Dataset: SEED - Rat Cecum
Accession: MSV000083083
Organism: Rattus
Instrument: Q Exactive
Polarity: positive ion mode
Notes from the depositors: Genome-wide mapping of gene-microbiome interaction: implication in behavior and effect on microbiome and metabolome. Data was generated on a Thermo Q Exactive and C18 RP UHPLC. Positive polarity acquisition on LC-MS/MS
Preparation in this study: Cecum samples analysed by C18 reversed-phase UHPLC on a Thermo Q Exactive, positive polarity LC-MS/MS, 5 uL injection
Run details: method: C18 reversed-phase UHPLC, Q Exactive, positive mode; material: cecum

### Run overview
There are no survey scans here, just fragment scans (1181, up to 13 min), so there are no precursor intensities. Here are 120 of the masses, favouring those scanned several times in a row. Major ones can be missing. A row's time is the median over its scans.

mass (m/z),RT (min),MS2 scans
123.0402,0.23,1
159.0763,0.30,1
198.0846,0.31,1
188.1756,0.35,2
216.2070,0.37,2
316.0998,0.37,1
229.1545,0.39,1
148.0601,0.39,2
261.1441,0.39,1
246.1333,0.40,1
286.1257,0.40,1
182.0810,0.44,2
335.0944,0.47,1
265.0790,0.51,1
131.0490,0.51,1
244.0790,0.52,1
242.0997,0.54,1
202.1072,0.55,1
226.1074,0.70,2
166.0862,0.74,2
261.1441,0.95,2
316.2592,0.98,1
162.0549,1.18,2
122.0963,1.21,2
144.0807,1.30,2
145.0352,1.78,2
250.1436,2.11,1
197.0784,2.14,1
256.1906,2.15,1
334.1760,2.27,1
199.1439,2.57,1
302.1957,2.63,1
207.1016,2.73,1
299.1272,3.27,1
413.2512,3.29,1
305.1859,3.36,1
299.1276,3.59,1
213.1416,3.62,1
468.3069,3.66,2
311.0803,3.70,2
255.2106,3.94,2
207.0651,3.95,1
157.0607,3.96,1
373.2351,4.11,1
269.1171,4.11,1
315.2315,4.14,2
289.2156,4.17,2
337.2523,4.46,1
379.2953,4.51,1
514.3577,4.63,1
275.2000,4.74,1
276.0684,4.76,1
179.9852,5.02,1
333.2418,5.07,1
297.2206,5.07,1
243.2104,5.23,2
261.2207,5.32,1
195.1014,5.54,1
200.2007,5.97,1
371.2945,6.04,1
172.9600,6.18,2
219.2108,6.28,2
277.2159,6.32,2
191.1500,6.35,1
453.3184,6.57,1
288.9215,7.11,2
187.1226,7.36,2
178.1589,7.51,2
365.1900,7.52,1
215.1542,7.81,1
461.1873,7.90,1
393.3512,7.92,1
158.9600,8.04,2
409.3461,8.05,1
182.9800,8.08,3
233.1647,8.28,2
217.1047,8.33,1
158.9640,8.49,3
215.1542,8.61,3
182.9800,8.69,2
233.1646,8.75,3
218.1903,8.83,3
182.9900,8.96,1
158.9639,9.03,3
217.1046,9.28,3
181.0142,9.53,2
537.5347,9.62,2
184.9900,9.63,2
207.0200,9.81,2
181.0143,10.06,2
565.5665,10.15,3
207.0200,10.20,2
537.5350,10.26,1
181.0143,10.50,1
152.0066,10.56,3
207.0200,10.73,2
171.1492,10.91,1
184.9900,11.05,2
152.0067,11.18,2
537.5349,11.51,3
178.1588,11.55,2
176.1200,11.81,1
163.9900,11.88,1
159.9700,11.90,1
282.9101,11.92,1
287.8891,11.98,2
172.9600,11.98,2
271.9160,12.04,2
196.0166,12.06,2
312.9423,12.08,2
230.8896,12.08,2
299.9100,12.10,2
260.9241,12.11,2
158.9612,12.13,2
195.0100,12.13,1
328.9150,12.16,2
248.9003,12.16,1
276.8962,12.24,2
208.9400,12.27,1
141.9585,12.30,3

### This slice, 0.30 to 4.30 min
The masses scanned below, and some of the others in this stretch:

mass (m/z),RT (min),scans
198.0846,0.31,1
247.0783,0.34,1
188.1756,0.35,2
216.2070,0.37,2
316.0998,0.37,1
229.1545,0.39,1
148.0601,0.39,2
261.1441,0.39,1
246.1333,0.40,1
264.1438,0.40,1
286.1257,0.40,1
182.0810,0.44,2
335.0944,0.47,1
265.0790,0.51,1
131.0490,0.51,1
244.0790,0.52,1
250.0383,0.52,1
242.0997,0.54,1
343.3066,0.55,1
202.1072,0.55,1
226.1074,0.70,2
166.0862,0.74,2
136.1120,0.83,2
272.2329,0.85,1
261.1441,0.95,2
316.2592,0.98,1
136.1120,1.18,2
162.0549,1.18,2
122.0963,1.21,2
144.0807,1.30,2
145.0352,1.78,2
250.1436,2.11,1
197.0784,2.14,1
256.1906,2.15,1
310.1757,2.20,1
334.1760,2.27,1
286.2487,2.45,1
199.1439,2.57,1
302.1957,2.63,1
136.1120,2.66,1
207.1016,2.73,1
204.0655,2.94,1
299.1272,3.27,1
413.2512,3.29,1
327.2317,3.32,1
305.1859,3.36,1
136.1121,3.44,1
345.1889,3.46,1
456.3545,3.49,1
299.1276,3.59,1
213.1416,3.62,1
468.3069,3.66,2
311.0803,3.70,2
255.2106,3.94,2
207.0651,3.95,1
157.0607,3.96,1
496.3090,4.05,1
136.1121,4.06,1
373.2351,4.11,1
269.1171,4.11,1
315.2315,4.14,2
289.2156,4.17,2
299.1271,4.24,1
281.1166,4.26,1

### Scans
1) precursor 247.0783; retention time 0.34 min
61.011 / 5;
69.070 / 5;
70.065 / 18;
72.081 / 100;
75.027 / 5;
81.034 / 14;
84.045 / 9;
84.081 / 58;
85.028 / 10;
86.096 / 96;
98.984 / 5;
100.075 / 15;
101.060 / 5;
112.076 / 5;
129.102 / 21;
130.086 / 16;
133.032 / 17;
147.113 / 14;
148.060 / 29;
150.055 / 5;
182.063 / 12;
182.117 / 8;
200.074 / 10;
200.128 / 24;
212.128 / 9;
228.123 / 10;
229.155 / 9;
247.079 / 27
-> Low-mass fragments fit 101.060 C5H9O2+, 100.075 C5H10NO+, 85.028 C4H5O2+, 84.081 C5H10N+, 84.045 C4H6NO+, 81.034 C5H5O+. Often a marker: 84.081 (lysine or pipecolate immonium); isomers are possible.

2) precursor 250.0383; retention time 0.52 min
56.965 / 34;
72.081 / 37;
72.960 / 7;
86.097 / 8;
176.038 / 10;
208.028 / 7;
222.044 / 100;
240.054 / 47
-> Precursor loses CO to 222.044, C2H2O3 to 176.038. Low-mass fragments fit 72.081 C4H10N+.

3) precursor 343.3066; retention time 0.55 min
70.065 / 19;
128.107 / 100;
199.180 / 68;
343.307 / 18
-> Low-mass fragments fit 128.107 C7H14NO+, 70.065 C4H8N+. Often a marker: 70.065 (proline immonium); isomers are possible. Formula candidates: C18H39N4O2+, score 0.50.

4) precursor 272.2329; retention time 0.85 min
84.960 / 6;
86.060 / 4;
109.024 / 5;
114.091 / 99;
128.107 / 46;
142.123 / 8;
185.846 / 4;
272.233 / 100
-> Likely formula C14H29N3O2 ([M+H]+, ion C14H30N3O2+). (p = 0.73).
Peaks:
- 86.060: C4H8NO+ loss of C10H22N2O
- 114.091: C6H12NO+ loss of C8H18N2O
- 128.107: C7H14NO+ loss of C7H16N2O
- 142.123: C8H16NO+ loss of C6H14N2O
- 272.233: precursor

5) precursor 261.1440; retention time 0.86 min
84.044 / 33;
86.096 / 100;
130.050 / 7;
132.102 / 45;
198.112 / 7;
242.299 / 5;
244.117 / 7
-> Level 2: gamma-Glutamylleucine | C11H20N2O5 | [M+H]+ | CC(C)CC(NC(=O)CCC(N)C(=O)O)C(=O)O Regioisomers cannot be ruled out by MS2. (Organic acids and derivatives > Carboxylic acids and derivatives).
Peaks:
- 84.044: C4H6NO+ loss of C7H15NO4
- 86.096: C5H12N+ loss of C6H9NO5
- 130.050: C5H8NO3+ loss of C6H13NO2
- 132.102: C6H14NO2+ loss of C5H7NO3
- 198.112: C10H16NO3+ loss of CH5NO2
- 244.117: C11H18NO5+ loss of NH3

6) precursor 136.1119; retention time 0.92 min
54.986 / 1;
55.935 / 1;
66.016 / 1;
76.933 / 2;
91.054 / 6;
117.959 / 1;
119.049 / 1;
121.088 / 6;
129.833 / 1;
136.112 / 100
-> The ion is C9H14N+. (p = 1.00).
Peaks:
- 91.054: C7H7+ loss of C2H7N
- 121.088: C8H11N+•
- 136.112: precursor

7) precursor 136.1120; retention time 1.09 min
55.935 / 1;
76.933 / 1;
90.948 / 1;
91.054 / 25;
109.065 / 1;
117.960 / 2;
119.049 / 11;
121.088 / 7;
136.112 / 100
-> The ion is C9H14N+. (p = 1.00).
Peaks:
- 91.054: C7H7+ loss of C2H7N
- 121.088: C8H11N+•
- 136.112: precursor

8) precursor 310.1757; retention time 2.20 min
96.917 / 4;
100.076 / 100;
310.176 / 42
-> Likely formula C15H23N3O4 ([M+H]+, ion C15H24N3O4+). (p = 0.80).
Peaks:
- 100.076: C5H10NO+
- 310.176: precursor

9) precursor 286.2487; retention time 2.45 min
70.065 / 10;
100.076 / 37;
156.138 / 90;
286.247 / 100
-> Likely formula C15H31N3O2 ([M+H]+, ion C15H32N3O2+). (p = 0.82).
Peaks:
- 70.065: C4H8N+
- 100.076: C5H10NO+ loss of C10H22N2O
- 156.138: C9H18NO+ loss of C6H14N2O
- 286.247: precursor

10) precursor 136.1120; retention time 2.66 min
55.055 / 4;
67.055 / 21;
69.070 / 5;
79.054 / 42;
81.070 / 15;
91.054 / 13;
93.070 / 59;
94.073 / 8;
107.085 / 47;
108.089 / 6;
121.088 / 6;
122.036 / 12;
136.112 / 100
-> The ion is C9H14N+. (p = 1.00).
Peaks:
- 55.055: C4H7+ loss of C5H7N
- 67.055: C5H7+ loss of C4H7N
- 69.070: C5H9+ loss of C4H5N
- 79.054: C6H7+ loss of C3H7N
- 81.070: C6H9+ loss of C3H5N
- 91.054: C7H7+ loss of C2H7N
- 93.070: C7H9+ loss of C2H5N
- 107.085: C8H11+ loss of CH3N
- 136.112: precursor

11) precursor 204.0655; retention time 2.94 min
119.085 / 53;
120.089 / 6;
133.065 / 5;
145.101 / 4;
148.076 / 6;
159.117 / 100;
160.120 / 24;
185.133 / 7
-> Ion formula probably C11H10NO3+. This ion alone may not settle the call. Some main peaks are unassigned, so the spectrum may be mixed.

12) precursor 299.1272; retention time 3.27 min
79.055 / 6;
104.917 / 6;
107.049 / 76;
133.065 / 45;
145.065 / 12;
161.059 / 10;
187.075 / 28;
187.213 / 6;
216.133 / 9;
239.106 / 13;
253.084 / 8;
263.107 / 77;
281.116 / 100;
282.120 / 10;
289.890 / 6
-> C18H18O4, seen as [M+H]+. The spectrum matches Enterolactone, O=C1OCC(Cc2cccc(O)c2)C1Cc1cccc(O)c1 (MSI level 2). Compound class: Lignans, neolignans and related compounds > Furanoid lignans.
Peaks:
- 107.049: C7H7O+ (piece *Cc1cccc(O)c1)
- 133.065: C9H9O+ loss of C9H10O3
- 145.065: C10H9O+ loss of C8H10O3
- 161.059: C10H9O2+ loss of C8H10O2
- 187.075: C12H11O2+ loss of C6H8O2
- 239.106: C16H15O2+ loss of C2H4O2
- 263.107: C18H15O2+ loss of 2 H2O
- 281.116: C18H17O3+ loss of H2O

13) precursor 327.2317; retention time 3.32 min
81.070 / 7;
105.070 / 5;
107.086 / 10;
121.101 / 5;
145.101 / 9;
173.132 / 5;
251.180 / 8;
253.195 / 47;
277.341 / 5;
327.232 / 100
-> The ion is C22H31O2+. (p = 1.00). Class: Steroids and steroid derivatives.
Peaks:
- 81.070: C6H9+
- 105.070: C8H9+
- 107.086: C8H11+
- 121.101: C9H13+
- 145.101: C11H13+ loss of C11H18O2
- 173.132: C13H17+ loss of C9H14O2
- 251.180: C19H23+ loss of C3H8O2
- 253.195: C19H25+ loss of C3H6O2
- 327.232: precursor

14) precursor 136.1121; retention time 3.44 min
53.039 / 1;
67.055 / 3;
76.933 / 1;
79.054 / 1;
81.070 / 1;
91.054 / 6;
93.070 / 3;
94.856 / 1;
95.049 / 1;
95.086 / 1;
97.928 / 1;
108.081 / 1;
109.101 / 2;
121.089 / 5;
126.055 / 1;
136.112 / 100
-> The ion is C9H14N+. (p = 1.00).
Peaks:
- 53.039: C4H5+ loss of C5H9N
- 67.055: C5H7+ loss of C4H7N
- 79.054: C6H7+ loss of C3H7N
- 81.070: C6H9+ loss of C3H5N
- 91.054: C7H7+ loss of C2H7N
- 93.070: C7H9+ loss of C2H5N
- 95.086: C7H11+ loss of C2H3N
- 108.081: C7H10N+ loss of C2H4
- 109.101: C8H13+ loss of HCN
- 121.089: C8H11N+•
- 136.112: precursor

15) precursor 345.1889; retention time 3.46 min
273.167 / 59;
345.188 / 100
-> Likely formula C15H30O7 ([M+Na]+, ion C15H30NaO7+). This scan alone may not settle the call. (p = 0.90).
Candidates for C15H30O7 [M+Na]+, with the chance of each:
- CCCCOCCOCCOCCOCCOCCC(=O)O (21%)
- CC(O)COC(C)COC(C)COC(C)COCCC(=O)O (6%)
- CC(O)COC(C)COC(C)COC(C)COC(C)C(=O)O (in silico) (5%)
- not listed (68%)
Peaks:
- 273.167: C12H26NaO5+ loss of C3H4O2
- 345.188: precursor

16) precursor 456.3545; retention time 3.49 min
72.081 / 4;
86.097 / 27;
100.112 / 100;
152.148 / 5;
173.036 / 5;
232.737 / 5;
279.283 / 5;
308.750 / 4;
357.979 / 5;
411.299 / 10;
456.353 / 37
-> Low-mass fragments fit 100.112 C6H14N+, 86.097 C5H12N+. Often a marker: 86.097 (leucine or isoleucine immonium); isomers are possible.

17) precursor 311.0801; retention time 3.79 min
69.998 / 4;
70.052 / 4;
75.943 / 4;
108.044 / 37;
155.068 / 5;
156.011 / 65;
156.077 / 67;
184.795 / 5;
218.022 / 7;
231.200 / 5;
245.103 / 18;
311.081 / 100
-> [M+H]+, C12H14N4O4S, COc1cc(NS(=O)(=O)c2ccc(N)cc2)nc(OC)n1, Sulfadimethoxine [level 2]. Class: Benzenoids > Benzene and substituted derivatives.
Peaks:
- 108.044: C6H6NO+
- 156.011: C6H6NO2S+ (piece *S(=O)(=O)c1ccc(N)cc1)
- 156.077: C6H10N3O2+ (piece *Nc1cc(OC)nc(OC)n1)
- 218.022: C6H8N3O4S+ (piece *S(=O)(=O)Nc1cc(OC)nc(OC)n1)
- 245.103: C12H13N4O2+ loss of H2O2S
- 311.081: precursor

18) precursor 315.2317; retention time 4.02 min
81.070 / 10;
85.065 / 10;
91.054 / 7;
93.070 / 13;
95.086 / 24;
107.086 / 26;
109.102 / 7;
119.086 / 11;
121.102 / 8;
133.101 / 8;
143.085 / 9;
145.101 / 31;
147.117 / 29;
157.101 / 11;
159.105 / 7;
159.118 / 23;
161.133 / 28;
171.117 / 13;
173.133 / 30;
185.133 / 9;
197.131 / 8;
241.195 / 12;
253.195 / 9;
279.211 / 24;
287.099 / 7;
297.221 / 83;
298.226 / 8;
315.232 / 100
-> The ion is C21H31O2+. (p = 1.00). Class: Steroids and steroid derivatives.
Candidates for C21H30O2 [M+H]+, with the chance of each:
- CC(=O)C1CCC2=C3CC=C4CC(O)CCC4(C)C3CCC21C (24%)
- not listed (76%)
Peaks:
- 81.070: C6H9+
- 85.065: C5H9O+
- 91.054: C7H7+
- 93.070: C7H9+
- 95.086: C7H11+
- 107.086: C8H11+
- 109.102: C8H13+
- 119.086: C9H11+ loss of C12H20O2
- 121.102: C9H13+ loss of C12H18O2
- 133.101: C10H13+ loss of C11H18O2
- 143.085: C11H11+ loss of C10H20O2
- 145.101: C11H13+ loss of C10H18O2
- 147.117: C11H15+ loss of C10H16O2
- 157.101: C12H13+ loss of C9H18O2
- 159.118: C12H15+ loss of C9H16O2
- 161.133: C12H17+ loss of C9H14O2
- 171.117: C13H15+ loss of C8H16O2
- 173.133: C13H17+ loss of C8H14O2
- 185.133: C14H17+ loss of C7H14O2
- 241.195: C18H25+ loss of C3H6O2
- 253.195: C19H25+ loss of C2H6O2
- 279.211: C21H27+ loss of 2 H2O
- 297.221: C21H29O+ loss of H2O
- 315.232: precursor

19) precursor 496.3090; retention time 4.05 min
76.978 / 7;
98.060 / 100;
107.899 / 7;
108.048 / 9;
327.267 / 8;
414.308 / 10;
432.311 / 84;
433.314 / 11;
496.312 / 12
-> Likely formula C27H45NO5S ([M+H]+, ion C27H46NO5S+). (p = 0.85). Class: Steroids and steroid derivatives.
Candidates for C27H45NO5S [M+H]+, with the chance of each:
- CC(CCC(=O)NCCS(C)=O)C1CCC2C3C(O)CC4CC(O)CCC4(C)C3CC(=O)C12C (in silico) (14%)
- not listed (86%)
Peaks:
- 98.060: C5H8NO+
- 108.048: C3H10NOS+
- 327.267: C23H35O+ loss of C4H11NO4S
- 432.311: C26H42NO4+ loss of CH4OS
- 496.312: precursor

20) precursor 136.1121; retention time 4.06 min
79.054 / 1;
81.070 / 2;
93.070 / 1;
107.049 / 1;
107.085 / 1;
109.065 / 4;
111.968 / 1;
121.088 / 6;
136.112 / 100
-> The ion is C9H14N+. (p = 1.00).
Peaks:
- 79.054: C6H7+ loss of C3H7N
- 81.070: C6H9+ loss of C3H5N
- 93.070: C7H9+ loss of C2H5N
- 107.085: C8H11+ loss of CH3N
- 121.088: C8H11N+•
- 136.112: precursor

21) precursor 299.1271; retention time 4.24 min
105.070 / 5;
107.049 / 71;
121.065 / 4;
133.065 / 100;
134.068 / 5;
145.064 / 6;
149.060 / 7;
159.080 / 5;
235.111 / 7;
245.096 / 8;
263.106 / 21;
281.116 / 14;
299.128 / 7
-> [M+H]+ of Enterolactone (C18H18O4); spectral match. O=C1OCC(Cc2cccc(O)c2)C1Cc1cccc(O)c1. Belongs to Lignans, neolignans and related compounds / Furanoid lignans.
Peaks:
- 105.070: C8H9+ loss of C10H10O4
- 107.049: C7H7O+ (piece *Cc1cccc(O)c1)
- 121.065: C8H9O+ loss of C10H10O3
- 133.065: C9H9O+ loss of C9H10O3
- 145.064: C10H9O+ loss of C8H10O3
- 149.060: C9H9O2+ loss of C9H10O2
- 159.080: C11H11O+ loss of C7H8O3
- 235.111: C17H15O+ loss of CH2O2 + H2O
- 245.096: C18H13O+ loss of 3 H2O
- 263.106: C18H15O2+ loss of 2 H2O
- 281.116: C18H17O3+ loss of H2O
- 299.128: precursor

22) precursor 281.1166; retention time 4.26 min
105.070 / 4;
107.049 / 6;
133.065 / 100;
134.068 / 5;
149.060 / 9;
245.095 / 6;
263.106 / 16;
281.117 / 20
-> Elutes with scan 21, and the two masses fit one molecule, C18H18O4, as [M+H]+ there and [M+H-H2O]+ here. That would make the ion C18H17O3+.
Peaks:
- 105.070: C8H9+ loss of C10H8O3
- 107.049: C7H7O+ loss of C11H10O2
- 133.065: C9H9O+ loss of C9H8O2
- 149.060: C9H9O2+ loss of C9H8O
- 245.095: C18H13O+ loss of 2 H2O
- 263.106: C18H15O2+ loss of H2O
- 281.117: precursor

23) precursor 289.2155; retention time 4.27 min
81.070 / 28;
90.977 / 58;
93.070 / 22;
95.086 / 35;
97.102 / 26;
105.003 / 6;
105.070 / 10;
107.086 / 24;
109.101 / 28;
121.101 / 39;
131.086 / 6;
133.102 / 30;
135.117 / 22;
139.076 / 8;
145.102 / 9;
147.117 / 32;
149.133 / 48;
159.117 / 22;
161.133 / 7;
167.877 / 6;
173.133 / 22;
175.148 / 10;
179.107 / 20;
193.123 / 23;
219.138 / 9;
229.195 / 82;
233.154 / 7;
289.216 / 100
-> The ion is C19H29O2+. (p = 1.00).
Candidates, with the chance of each:
- Oxandrolone, CC12COC(=O)CC1CCC1C2CCC2(C)C1CCC2(C)O as [M+H-H2O]+ (14%)
- CC1(C)CCC2=C1CCC1C2CCC2CC(=O)OCC21C as [M+H]+ (9%)
- not listed (77%)
Peaks:
- 81.070: C6H9+
- 93.070: C7H9+ loss of C12H20O2
- 95.086: C7H11+ loss of C12H18O2
- 97.102: C7H13+ loss of C12H16O2
- 105.070: C8H9+ loss of C11H20O2
- 107.086: C8H11+ loss of C11H18O2
- 109.101: C8H13+ loss of C11H16O2
- 121.101: C9H13+ loss of C10H16O2
- 131.086: C10H11+ loss of C9H18O2
- 133.102: C10H13+ loss of C9H16O2
- 135.117: C10H15+ loss of C9H14O2
- 139.076: C8H11O2+ loss of C11H18
- 145.102: C11H13+ loss of C8H16O2
- 147.117: C11H15+ loss of C8H14O2
- 149.133: C11H17+ loss of C8H12O2
- 159.117: C12H15+ loss of C7H14O2
- 161.133: C12H17+ loss of C7H12O2
- 173.133: C13H17+ loss of C6H12O2
- 175.148: C13H19+ loss of C6H10O2
- 179.107: C11H15O2+ loss of C8H14
- 193.123: C12H17O2+ loss of C7H12
- 219.138: C14H19O2+ loss of C5H10
- 229.195: C17H25+ loss of C2H4O2
- 233.154: C15H21O2+ loss of C4H8
- 289.216: precursor

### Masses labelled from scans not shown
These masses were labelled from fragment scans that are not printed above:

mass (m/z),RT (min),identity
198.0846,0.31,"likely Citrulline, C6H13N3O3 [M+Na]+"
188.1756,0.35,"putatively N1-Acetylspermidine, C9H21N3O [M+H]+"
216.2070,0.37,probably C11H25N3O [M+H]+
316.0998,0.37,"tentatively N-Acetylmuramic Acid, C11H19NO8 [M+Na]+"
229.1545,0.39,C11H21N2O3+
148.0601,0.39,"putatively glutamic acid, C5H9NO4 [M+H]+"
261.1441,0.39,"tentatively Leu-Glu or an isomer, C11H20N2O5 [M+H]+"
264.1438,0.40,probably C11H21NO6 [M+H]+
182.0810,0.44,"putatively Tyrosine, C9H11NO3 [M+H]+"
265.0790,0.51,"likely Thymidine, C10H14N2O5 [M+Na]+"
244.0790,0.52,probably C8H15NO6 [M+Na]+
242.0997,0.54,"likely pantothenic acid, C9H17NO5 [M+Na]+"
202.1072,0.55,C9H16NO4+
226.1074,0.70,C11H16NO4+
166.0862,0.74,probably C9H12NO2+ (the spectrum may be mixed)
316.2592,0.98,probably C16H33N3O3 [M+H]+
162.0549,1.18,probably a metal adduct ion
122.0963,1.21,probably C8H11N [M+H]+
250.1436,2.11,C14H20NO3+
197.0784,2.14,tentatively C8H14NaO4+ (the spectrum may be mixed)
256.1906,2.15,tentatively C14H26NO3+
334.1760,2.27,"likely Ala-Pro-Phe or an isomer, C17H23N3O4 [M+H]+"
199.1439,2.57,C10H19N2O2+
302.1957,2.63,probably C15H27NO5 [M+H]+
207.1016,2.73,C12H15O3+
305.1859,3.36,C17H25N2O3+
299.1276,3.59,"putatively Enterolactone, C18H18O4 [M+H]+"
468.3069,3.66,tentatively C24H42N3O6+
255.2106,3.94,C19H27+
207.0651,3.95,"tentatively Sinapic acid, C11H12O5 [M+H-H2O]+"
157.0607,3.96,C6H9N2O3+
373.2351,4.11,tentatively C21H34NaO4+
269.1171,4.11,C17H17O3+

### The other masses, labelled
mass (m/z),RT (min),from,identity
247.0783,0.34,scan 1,unknown
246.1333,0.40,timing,probably [M+H-H2O]+ of the molecule that gives 264.1438 (C11H21NO6)
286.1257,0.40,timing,probably [M+Na]+ of the molecule that gives 264.1438 (C11H21NO6)
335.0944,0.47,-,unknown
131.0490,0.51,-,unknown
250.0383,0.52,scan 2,unknown
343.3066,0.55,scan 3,unknown
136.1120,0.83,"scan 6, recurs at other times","C9H14N+ (perhaps background, or a peak's tail)"
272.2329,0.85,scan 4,probably C14H29N3O2 [M+H]+
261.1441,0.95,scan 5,"putatively gamma-Glutamylleucine or an isomer, C11H20N2O5 [M+H]+"
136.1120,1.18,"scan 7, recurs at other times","C9H14N+ (perhaps background, or a peak's tail)"
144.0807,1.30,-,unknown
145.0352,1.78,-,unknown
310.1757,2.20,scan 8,probably C15H23N3O4 [M+H]+
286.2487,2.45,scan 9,probably C15H31N3O2 [M+H]+
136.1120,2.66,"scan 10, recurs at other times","C9H14N+ (perhaps background, or a peak's tail)"
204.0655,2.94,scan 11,tentatively C11H10NO3+ (the spectrum may be mixed)
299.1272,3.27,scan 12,"putatively Enterolactone, C18H18O4 [M+H]+"
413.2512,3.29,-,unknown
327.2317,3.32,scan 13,C22H31O2+
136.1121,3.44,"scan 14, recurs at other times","C9H14N+ (perhaps background, or a peak's tail)"
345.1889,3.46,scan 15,probably C15H30O7 [M+Na]+
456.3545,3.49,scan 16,unknown
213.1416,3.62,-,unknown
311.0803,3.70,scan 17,"putatively Sulfadimethoxine, C12H14N4O4S [M+H]+, often an added standard"
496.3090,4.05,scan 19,probably C27H45NO5S [M+H]+
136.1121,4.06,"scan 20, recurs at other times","C9H14N+ (perhaps background, or a peak's tail)"
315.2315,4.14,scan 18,C21H31O2+
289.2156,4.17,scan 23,C19H29O2+
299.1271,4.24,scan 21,"putatively Enterolactone, C18H18O4 [M+H]+"
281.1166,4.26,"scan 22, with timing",probably [M+H-H2O]+ of the molecule that gives 299.1271 (putatively Enterolactone)

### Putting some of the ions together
- At 0.40 min, 3 masses probably come from one molecule, C11H21NO6: 264.1438 [M+H]+, 286.1257 [M+Na]+ and 246.1333 [M+H-H2O]+.
- At 4.24 min, 2 masses probably come from one molecule, putatively Enterolactone (C18H18O4): 299.1271 [M+H]+ and 281.1166 [M+H-H2O]+.